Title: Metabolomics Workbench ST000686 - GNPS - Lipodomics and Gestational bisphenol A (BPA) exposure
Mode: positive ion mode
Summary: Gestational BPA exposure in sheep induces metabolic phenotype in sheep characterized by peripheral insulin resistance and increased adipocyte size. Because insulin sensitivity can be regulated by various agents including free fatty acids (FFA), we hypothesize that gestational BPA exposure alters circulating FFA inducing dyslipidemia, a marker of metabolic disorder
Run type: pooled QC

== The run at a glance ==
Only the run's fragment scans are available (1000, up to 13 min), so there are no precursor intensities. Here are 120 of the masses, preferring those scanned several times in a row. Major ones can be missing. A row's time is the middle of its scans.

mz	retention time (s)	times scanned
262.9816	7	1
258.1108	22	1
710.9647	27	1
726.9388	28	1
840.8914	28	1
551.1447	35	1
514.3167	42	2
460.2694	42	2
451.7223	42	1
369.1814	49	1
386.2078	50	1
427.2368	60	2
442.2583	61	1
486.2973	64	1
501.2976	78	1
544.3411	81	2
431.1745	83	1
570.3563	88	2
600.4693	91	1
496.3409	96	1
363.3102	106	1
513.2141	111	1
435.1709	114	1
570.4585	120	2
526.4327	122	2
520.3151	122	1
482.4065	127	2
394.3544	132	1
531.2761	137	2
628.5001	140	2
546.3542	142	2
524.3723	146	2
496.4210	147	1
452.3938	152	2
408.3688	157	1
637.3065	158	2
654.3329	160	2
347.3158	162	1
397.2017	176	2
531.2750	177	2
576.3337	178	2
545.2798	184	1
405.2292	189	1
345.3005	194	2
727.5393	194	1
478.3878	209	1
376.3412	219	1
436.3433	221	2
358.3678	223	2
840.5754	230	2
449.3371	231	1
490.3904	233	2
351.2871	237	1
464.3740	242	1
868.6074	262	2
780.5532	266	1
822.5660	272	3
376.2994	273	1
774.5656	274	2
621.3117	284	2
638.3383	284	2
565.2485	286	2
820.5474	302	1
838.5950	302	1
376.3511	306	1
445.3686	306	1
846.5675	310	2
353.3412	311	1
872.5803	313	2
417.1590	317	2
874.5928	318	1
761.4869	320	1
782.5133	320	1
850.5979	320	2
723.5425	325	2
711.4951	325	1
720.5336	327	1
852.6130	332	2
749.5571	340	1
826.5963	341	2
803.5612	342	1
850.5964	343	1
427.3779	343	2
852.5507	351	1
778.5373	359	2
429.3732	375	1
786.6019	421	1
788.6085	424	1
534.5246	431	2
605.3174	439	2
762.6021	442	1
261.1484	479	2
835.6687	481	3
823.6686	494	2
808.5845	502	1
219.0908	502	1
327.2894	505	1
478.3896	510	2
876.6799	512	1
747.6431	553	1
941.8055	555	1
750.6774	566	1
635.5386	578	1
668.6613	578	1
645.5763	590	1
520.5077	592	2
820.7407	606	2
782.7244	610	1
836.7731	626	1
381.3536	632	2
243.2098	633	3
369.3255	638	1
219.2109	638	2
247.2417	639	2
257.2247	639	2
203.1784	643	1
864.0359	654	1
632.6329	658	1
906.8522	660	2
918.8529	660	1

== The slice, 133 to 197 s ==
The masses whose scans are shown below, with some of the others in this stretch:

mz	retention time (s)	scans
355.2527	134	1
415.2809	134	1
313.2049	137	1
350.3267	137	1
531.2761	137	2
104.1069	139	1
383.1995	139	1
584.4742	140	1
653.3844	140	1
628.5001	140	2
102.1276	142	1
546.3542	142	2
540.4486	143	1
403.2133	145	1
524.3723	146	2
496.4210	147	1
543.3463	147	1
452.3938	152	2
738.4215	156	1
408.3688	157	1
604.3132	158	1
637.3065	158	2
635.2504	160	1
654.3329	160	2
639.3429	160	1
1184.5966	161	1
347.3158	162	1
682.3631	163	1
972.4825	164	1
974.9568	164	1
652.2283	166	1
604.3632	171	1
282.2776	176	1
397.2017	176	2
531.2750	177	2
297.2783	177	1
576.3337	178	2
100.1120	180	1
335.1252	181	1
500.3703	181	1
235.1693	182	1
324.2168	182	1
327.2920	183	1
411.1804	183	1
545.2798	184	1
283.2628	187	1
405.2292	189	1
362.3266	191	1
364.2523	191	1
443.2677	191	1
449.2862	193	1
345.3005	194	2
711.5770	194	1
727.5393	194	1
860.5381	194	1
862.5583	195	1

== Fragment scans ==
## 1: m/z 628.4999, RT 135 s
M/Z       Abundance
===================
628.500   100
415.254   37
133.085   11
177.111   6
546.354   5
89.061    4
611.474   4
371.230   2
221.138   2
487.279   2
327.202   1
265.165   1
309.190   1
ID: Likely formula C32H66O10 ([M+NH4]+, ion C32H70NO10+). Class: Organooxygen compounds.
Possible structures for C32H66O10 [M+NH4]+ (probability):
- 44% CCCCCCCCCCCCCCOCCOCCOCCOCCOCCOCCOCCOCCOCCO
- 3% CCCCCCCCCCCCC(C)OCCOCCOCCOCCOCCOCCOCCOCCOCCO (in silico)
- 53% not listed

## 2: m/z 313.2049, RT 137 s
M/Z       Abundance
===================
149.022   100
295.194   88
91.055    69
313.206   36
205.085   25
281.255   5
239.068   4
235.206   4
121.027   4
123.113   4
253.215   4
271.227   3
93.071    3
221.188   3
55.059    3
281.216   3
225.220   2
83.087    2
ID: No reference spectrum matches. No confident formula. Losses from the precursor: H2O to 295.194. By mass alone: 91.055 C7H7+. Commonly read as 91.055 (benzyl or tropylium), though other structures fit.

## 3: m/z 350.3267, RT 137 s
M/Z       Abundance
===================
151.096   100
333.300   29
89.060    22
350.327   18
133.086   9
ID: Assigned product ions: 333.300 C19H41O4+, 151.096 C6H15O4+. [M+NH4]+ of C19H40O4; a weak lead is 2-[2-(2-tridecoxyethoxy)ethoxy]ethanol, CCCCCCCCCCCCCOCCOCCOCCO or something close to it. Class: Organooxygen compounds.

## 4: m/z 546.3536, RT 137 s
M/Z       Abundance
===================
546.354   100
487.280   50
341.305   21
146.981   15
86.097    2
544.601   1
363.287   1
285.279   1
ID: Fragments: 487.280 C23H45NaO7P+, 341.305 C21H41O3+, 146.981 C2H5NaO4P+. Likely the lipid LPC 18:0 (C26H54NO7P, [M+Na]+).

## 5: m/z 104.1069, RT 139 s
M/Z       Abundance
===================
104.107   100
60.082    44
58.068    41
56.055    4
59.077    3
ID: Ion formula probably C5H14NO+. This scan alone may not settle the call.

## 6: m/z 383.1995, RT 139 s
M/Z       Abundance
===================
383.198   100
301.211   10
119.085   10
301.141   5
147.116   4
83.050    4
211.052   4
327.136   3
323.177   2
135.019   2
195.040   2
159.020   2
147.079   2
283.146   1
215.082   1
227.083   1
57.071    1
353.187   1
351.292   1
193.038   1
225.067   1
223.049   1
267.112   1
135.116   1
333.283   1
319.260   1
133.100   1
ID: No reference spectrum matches. No confident formula. Losses from the precursor: C4H8 to 327.136, C2H4O2 to 323.177. By mass alone: 57.071 C4H9+.

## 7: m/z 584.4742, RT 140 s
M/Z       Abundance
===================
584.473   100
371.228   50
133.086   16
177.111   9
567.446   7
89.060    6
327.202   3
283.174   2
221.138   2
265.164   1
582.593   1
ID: Peaks explained: 567.446 C30H63O9+, 371.228 C16H35O9+, 177.111 C8H17O4+, 133.086 C6H13O3+. Likely formula C30H62O9 ([M+NH4]+, ion C30H66NO9+).
Possible structures for C30H62O9 [M+NH4]+ (probability):
- 43% CCCCCCCCCCCCCCOCCOCCOCCOCCOCCOCCOCCOCCO
- 5% CCCCCCCCCCCCC(C)OCCOCCOCCOCCOCCOCCOCCOCCO (in silico)
- 52% not listed

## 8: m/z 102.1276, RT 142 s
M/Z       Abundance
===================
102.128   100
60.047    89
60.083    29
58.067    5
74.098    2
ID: Ion formula probably C6H16N+.

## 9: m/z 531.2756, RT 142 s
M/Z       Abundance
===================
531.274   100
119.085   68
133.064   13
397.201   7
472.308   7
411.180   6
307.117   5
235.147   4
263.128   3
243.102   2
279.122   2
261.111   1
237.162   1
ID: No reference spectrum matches. Tentative formulas, best first: C33H39O6+ 0.35. By mass alone: 119.085 C9H11+.

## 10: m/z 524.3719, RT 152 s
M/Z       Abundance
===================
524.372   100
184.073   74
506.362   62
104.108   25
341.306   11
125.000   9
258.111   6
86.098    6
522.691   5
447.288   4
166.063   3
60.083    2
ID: This mass peaks at the same time as that of scan 4, and together they fit one molecule, C26H54NO7P, as [M+Na]+ there and [M+H]+ here. Fragments: 506.362 C26H53NO6P+, 184.073 C5H15NO4P+. Lipid: LPC 18:0 (C26H54NO7P, [M+H]+).

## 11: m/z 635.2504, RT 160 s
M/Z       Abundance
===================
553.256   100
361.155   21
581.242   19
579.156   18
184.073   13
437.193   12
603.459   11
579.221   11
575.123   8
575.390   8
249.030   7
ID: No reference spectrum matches. Tentative formulas, best first: C35H39O11+ 0.32.

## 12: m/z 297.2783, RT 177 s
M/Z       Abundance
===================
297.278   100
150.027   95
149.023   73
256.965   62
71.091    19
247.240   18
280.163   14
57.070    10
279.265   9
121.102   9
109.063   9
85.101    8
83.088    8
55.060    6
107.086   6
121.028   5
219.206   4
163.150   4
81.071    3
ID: Ion formula probably C19H37O2+. This scan alone may not settle the call.

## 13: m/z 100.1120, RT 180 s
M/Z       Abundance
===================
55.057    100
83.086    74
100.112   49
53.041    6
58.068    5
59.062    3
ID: Ion formula C6H14N+; adduct and structure open. This scan alone may not settle the call.

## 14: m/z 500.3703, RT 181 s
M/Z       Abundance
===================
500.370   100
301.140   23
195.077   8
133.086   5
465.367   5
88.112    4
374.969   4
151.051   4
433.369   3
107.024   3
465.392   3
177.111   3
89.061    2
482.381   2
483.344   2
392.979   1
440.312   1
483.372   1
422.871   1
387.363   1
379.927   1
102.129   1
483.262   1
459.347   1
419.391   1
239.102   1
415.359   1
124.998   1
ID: Ion formula probably C29H51NNaO4+. This ion alone may not settle the call.

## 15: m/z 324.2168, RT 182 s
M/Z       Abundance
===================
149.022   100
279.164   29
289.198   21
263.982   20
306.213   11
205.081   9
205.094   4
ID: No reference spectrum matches. Tentative formulas, best first: C18H30NO4+ 0.11.

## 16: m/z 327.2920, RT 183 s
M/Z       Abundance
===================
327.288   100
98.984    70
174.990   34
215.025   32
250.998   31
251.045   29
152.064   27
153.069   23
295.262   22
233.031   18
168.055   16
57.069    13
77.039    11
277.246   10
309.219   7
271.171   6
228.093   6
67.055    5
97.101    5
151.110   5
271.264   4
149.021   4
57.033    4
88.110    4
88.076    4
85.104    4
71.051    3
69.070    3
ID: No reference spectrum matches. No confident formula. By mass alone: 97.101 C7H13+, 77.039 C6H5+, 67.055 C5H7+, 57.069 C4H9+, 57.033 C3H5O+.

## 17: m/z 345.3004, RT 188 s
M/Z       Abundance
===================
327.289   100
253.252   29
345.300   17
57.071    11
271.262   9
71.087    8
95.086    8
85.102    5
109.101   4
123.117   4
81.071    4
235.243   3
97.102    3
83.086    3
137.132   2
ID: Fragment formulas: 327.289 C20H39O3+, 271.262 C17H35O2+, 253.252 C17H33O+, 109.101 C8H13+, 95.086 C7H11+, 85.102 C6H13+. Ion formula C20H41O4+; adduct and structure open. Class: Glycerolipids.

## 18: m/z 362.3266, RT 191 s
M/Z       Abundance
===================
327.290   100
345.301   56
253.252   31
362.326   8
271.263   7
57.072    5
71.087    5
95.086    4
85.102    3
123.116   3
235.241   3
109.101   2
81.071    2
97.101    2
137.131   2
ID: Likely the lipid MG 17:0 (C20H40O4, [M+NH4]+).

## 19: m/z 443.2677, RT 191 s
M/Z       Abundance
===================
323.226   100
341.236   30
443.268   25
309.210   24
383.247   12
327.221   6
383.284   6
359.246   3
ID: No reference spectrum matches. Tentative formulas, best first: C20H45O6P2+ 0.09. Losses from the precursor: C2H4O2 to 383.247.

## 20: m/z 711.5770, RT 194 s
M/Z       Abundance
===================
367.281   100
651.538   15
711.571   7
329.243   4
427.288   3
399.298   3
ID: Elutes with scan 18, and together they fit one molecule, C20H40O4, as [M+NH4]+ there and [2M+Na]+ here. Tentatively the lipid MG 17:0 (C20H40O4, [2M+Na]+). This ion alone may not settle the call.

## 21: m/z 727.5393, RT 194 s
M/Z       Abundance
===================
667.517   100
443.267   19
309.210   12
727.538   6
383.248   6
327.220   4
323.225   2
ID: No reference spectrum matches. Tentative formulas, best first: C40H76N2O7P+ 0.10. Losses from the precursor: C2H4O2 to 667.517.

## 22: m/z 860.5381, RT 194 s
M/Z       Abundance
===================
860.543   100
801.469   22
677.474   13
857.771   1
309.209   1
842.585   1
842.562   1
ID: Likely the lipid PC 38:6;O2 (C46H80NO10P, [M+Na]+).

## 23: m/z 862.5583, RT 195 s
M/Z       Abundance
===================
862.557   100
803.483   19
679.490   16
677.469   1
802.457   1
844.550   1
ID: Likely formula C46H82NO10P ([M+Na]+, ion C46H82NNaO10P+). Class: Glycerophospholipids.

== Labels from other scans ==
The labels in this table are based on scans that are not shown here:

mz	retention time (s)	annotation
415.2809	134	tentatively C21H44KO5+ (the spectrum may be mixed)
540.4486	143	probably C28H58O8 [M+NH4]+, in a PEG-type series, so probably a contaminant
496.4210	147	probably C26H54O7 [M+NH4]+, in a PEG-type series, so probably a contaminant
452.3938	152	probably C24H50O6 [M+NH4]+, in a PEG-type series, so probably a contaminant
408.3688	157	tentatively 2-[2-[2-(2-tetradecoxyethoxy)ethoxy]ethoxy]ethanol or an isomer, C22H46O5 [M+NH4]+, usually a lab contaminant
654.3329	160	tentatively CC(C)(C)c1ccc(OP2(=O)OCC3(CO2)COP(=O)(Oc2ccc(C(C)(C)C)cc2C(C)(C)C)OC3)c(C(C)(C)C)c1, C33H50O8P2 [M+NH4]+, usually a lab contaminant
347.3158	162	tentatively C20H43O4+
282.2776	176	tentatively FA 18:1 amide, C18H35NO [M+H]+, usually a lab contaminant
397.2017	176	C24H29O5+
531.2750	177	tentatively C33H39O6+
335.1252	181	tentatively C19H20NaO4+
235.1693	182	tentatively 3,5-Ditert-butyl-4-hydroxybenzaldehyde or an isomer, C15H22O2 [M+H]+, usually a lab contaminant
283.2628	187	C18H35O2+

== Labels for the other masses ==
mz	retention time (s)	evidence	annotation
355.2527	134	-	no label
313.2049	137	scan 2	no label
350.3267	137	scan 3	tentatively 2-[2-(2-tridecoxyethoxy)ethoxy]ethanol or an isomer, C19H40O4 [M+NH4]+, usually a lab contaminant
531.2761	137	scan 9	no label
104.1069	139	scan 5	tentatively C5H14NO+
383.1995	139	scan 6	no label
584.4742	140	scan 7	probably C30H62O9 [M+NH4]+, in a PEG-type series, so probably a contaminant
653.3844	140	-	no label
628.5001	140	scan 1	probably C32H66O10 [M+NH4]+, in a PEG-type series, so probably a contaminant
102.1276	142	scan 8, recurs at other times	tentatively C6H16N+ (perhaps background, or a peak's tail)
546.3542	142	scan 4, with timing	probably [M+Na]+ of the molecule that gives 524.3723 (LPC 18:0)
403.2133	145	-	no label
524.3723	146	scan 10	LPC 18:0, C26H54NO7P [M+H]+
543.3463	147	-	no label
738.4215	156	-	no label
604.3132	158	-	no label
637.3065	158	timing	probably [M+H]+ of the molecule that gives 654.3329 (C33H50O8P2), usually a lab contaminant
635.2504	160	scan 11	no label
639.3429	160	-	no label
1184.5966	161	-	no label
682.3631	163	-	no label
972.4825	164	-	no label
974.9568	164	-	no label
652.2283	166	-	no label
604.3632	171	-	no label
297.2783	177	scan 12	tentatively C19H37O2+
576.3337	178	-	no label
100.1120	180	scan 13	probably C6H14N+
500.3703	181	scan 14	tentatively C29H51NNaO4+
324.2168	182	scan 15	no label
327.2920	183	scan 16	no label
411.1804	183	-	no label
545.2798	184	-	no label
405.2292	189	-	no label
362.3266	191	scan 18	likely MG 17:0, C20H40O4 [M+NH4]+
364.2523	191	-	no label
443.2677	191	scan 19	no label
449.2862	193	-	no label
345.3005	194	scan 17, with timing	probably [M+H]+ of the molecule that gives 362.3266 (likely MG 17:0)
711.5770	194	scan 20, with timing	probably [2M+Na]+ of the molecule that gives 362.3266 (likely MG 17:0)
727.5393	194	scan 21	no label
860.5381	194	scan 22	likely PC 38:6;O2, C46H80NO10P [M+Na]+
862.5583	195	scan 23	probably C46H82NO10P [M+Na]+

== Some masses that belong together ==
- At 146 s, 2 masses probably come from one molecule, LPC 18:0 (C26H54NO7P): 524.3723 [M+H]+ and 546.3542 [M+Na]+.
- At 160 s, 2 masses probably come from one molecule, tentatively CC(C)(C)c1ccc(OP2(=O)OCC3(CO2)COP(=O)(Oc2ccc(C(C)(C)C)cc2C(C)(C)C)OC3)c(C(C)(C)C)c1 (C33H50O8P2), usually a lab contaminant: 654.3329 [M+NH4]+ and 637.3065 [M+H]+.
- At 191 s, 3 masses probably come from one molecule, likely MG 17:0 (C20H40O4): 362.3266 [M+NH4]+, 345.3005 [M+H]+ and 711.5770 [2M+Na]+.